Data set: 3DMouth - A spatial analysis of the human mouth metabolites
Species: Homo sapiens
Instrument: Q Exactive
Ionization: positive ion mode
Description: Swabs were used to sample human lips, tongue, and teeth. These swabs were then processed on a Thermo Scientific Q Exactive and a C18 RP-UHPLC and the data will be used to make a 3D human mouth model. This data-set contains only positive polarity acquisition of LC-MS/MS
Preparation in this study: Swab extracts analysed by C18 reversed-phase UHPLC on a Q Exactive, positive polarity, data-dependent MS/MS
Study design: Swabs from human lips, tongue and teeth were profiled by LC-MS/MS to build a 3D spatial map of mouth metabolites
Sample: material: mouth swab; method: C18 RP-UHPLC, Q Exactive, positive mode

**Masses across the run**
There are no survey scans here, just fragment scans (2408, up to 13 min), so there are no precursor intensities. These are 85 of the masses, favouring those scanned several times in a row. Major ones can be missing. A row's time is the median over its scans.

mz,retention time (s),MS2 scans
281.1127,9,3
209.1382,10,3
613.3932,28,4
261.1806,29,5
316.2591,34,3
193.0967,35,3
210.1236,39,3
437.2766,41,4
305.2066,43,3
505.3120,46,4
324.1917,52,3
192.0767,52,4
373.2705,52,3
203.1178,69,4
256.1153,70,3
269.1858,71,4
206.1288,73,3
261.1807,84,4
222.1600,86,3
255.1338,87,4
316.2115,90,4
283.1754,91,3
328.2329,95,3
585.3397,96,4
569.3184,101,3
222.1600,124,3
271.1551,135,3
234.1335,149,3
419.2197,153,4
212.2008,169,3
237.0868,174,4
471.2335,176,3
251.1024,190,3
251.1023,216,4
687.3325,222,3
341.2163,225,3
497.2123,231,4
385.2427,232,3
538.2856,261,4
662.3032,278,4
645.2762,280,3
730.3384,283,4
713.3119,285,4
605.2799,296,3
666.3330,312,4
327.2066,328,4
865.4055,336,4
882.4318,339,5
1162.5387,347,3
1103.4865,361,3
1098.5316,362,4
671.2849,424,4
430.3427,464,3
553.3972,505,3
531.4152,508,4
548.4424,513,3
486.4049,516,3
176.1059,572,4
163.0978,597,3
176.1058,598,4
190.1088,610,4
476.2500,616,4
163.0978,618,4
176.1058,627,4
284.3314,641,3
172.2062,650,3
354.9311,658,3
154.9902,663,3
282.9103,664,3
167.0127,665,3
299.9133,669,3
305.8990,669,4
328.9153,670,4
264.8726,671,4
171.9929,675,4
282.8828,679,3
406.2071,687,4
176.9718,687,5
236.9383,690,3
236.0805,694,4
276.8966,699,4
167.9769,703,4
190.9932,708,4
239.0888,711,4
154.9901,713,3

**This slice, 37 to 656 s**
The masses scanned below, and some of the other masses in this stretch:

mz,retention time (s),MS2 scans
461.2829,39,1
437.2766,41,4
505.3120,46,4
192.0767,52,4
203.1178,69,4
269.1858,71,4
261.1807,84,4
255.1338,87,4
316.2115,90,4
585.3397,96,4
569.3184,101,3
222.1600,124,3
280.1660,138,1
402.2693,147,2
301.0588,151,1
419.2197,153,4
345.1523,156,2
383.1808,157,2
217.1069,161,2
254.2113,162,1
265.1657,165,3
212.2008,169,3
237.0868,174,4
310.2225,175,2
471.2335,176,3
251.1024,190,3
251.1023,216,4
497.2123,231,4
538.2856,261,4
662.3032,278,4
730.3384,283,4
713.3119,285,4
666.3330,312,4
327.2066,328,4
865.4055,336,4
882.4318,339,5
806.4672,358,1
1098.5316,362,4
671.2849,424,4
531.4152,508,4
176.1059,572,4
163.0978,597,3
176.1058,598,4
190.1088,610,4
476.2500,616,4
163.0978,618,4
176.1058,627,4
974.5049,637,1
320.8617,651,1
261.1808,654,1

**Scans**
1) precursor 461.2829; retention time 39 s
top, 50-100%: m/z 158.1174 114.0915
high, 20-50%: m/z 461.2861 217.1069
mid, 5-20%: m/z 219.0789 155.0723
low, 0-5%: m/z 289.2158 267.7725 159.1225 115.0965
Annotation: Formula candidates: C26H41N2O3S+ 0.17.

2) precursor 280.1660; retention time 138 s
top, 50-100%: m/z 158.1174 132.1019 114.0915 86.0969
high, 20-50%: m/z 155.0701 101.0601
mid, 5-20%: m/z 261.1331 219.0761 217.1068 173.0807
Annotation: Likely formula C14H21N3O3 ([M+H]+, ion C14H22N3O3+).
Peak assignments:
- 158.1174 C8H16NO2+
- 132.1019 C6H14NO2+
- 114.0915 C6H12NO+
- 101.0601 C5H9O2+
- 86.0969 C5H12N+

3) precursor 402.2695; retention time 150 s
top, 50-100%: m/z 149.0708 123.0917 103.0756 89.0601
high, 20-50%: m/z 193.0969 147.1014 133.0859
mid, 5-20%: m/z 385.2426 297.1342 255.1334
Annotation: Ion formula probably C17H40NO9+.
Peak assignments:
- 385.2426 C17H37O9+
- 147.1014 C7H15O3+
- 133.0859 C6H13O3+
- 103.0756 C5H11O2+
- 89.0601 C4H9O2+

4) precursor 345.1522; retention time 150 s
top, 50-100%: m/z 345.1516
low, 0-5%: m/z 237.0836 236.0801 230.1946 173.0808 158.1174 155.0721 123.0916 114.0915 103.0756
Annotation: Ion formula probably C14H26NaO8+.

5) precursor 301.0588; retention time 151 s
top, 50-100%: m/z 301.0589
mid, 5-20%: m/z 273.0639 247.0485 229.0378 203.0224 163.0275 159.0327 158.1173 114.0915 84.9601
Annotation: Reads as metal adduct ion.

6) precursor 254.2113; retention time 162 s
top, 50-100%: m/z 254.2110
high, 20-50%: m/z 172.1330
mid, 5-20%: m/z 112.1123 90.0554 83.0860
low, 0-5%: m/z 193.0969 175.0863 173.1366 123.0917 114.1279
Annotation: The ion is C15H28NO2+.
Peak assignments:
- 254.2110 C15H28NO2+ precursor
- 172.1330 C9H18NO2+
- 114.1279 C7H16N+
- 112.1123 C7H14N+
- 90.0554 C3H8NO2+
- 83.0860 C6H11+

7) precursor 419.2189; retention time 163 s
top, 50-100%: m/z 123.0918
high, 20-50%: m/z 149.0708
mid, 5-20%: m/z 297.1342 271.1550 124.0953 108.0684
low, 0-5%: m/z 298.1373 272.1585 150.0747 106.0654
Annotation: The ion is C23H27N6O2+. Possibly formed in the source.
Peak assignments:
- 297.1342 C16H17N4O2+
- 271.1550 C15H19N4O+
- 149.0708 C8H9N2O+
- 123.0918 C7H11N2+

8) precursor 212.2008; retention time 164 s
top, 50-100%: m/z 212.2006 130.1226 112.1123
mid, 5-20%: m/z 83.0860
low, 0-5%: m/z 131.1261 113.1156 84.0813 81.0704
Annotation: Likely formula C13H25NO ([M+H]+, ion C13H26NO+).
Peak assignments:
- 212.2006 C13H26NO+ precursor
- 130.1226 C7H16NO+
- 112.1123 C7H14N+
- 83.0860 C6H11+
Chance of each structure for C13H25NO [M+H]+:
- N-cyclohexyl-N-methylcyclohexanamine oxide, C[N+]([O-])(C1CCCCC1)C1CCCCC1 (in silico), p=9%
- 2-[cyclohexyl(methyl)amino]cyclohexan-1-ol, CN(C1CCCCC1)C1CCCCC1O, p=7%
- something else, p=84%

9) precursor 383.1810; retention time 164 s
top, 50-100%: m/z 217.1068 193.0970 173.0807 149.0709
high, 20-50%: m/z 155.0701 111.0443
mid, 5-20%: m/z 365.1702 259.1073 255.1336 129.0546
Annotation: Likely formula C18H26N2O7 ([M+H]+, ion C18H27N2O7+).
Peak assignments:
- 365.1702 C18H25N2O6+
- 255.1336 C12H19N2O4+
- 217.1068 C10H17O5+
- 193.0970 C10H13N2O2+
- 149.0709 C8H9N2O+
- 129.0546 C6H9O3+
- 111.0443 C6H7O2+

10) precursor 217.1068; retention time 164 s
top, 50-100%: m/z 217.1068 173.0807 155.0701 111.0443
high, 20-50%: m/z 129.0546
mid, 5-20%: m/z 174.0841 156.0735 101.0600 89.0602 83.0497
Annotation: The ion is C10H17O5+.
Peak assignments:
- 217.1068 C10H17O5+ precursor
- 129.0546 C6H9O3+
- 111.0443 C6H7O2+
- 101.0600 C5H9O2+
- 89.0602 C4H9O2+
- 83.0497 C5H7O+

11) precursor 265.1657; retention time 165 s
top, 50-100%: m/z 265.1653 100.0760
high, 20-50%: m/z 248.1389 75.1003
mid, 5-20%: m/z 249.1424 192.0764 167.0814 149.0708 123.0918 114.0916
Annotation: Likely formula C13H20N4O2 ([M+H]+, ion C13H21N4O2+).
Peak assignments:
- 265.1653 C13H21N4O2+ precursor
- 248.1389 C13H18N3O2+
- 192.0764 C9H10N3O2+
- 167.0814 C8H11N2O2+
- 149.0708 C8H9N2O+
- 123.0918 C7H11N2+
- 114.0916 C6H12NO+
- 100.0760 C5H10NO+

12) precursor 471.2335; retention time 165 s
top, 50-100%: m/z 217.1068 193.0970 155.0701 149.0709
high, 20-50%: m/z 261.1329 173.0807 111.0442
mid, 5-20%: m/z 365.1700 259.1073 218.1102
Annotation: Likely formula C22H34N2O9 ([M+H]+, ion C22H35N2O9+).
Peak assignments:
- 365.1700 C18H25N2O6+
- 261.1329 C12H21O6+
- 259.1073 C14H15N2O3+
- 217.1068 C10H17O5+
- 193.0970 C10H13N2O2+
- 149.0709 C8H9N2O+
- 111.0442 C6H7O2+

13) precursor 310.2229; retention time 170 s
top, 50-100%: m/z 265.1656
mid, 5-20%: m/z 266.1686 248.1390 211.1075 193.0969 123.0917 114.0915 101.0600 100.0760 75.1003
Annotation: Tentatively C=CCOCCOCCOCCOCCOCCOC (C14H28O6, [M+NH4]+). This scan alone may not settle the call.
Peak assignments:
- 265.1656 C12H25O6+
- 101.0600 C5H9O2+
Chance of each structure for C14H28O6 [M+NH4]+:
- C=CCOCCOCCOCCOCCOCCOC, p=58%
- something else, p=42%

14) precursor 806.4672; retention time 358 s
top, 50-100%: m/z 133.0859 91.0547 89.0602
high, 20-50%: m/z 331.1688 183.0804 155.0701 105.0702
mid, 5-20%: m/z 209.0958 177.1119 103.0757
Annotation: Low-mass fragments fit 89.0602 C4H9O2+.

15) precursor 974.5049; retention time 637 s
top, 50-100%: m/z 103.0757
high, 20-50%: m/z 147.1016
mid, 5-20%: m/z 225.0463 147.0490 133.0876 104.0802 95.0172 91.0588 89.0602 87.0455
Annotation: Low-mass fragments fit 89.0602 C4H9O2+, 87.0455 C4H7O2+.

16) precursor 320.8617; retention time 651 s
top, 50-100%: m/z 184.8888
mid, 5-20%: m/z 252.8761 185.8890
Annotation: Reads as inorganic or metal-containing ion.

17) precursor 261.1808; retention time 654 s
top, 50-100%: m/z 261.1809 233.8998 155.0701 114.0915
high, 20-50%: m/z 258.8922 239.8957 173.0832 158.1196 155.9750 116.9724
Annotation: Low-mass fragments fit 158.1196 C8H16NO2+.

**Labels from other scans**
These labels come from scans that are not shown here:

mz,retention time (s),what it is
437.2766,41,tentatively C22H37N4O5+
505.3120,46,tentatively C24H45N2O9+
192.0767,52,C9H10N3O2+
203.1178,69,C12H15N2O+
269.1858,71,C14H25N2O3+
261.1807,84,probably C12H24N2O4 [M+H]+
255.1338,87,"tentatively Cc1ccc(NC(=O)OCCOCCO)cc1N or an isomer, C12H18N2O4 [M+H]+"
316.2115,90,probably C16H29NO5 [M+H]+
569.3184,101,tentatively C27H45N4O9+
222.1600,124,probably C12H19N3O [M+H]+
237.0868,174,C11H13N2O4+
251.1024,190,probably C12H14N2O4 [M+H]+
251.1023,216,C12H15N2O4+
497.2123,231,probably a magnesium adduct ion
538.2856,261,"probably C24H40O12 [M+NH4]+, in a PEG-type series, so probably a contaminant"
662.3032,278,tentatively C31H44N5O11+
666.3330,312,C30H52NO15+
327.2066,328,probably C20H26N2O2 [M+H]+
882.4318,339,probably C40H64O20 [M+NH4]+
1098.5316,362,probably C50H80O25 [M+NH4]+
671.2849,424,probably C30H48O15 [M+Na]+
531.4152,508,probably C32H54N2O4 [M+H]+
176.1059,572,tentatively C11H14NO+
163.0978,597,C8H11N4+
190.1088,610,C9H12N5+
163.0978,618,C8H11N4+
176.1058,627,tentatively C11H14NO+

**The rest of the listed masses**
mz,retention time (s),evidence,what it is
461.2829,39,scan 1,not assigned
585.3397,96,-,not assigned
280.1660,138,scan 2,probably C14H21N3O3 [M+H]+
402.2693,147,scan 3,"tentatively C17H40NO9+, in a PEG-type series, so probably a contaminant"
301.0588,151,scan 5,probably a metal adduct ion
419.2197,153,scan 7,C23H27N6O2+
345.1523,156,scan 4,tentatively C14H26NaO8+
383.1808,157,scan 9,probably C18H26N2O7 [M+H]+
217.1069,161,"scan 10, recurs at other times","C10H17O5+ (perhaps background, or a peak's tail)"
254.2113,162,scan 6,C15H28NO2+
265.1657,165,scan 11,probably C13H20N4O2 [M+H]+
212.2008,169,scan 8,probably C13H25NO [M+H]+
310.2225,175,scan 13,"tentatively C=CCOCCOCCOCCOCCOCCOC, C14H28O6 [M+NH4]+, usually a lab contaminant"
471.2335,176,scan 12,probably C22H34N2O9 [M+H]+
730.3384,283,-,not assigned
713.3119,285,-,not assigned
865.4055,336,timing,probably [M+H]+ of the molecule that gives 882.4318 (C40H64O20)
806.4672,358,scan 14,not assigned
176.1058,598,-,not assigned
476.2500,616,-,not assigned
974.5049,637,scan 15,not assigned
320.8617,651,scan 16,probably an inorganic or metal-containing ion
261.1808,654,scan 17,not assigned

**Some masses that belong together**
- At 339 s, 2 masses probably come from one molecule, C40H64O20: 882.4318 [M+NH4]+ and 865.4055 [M+H]+.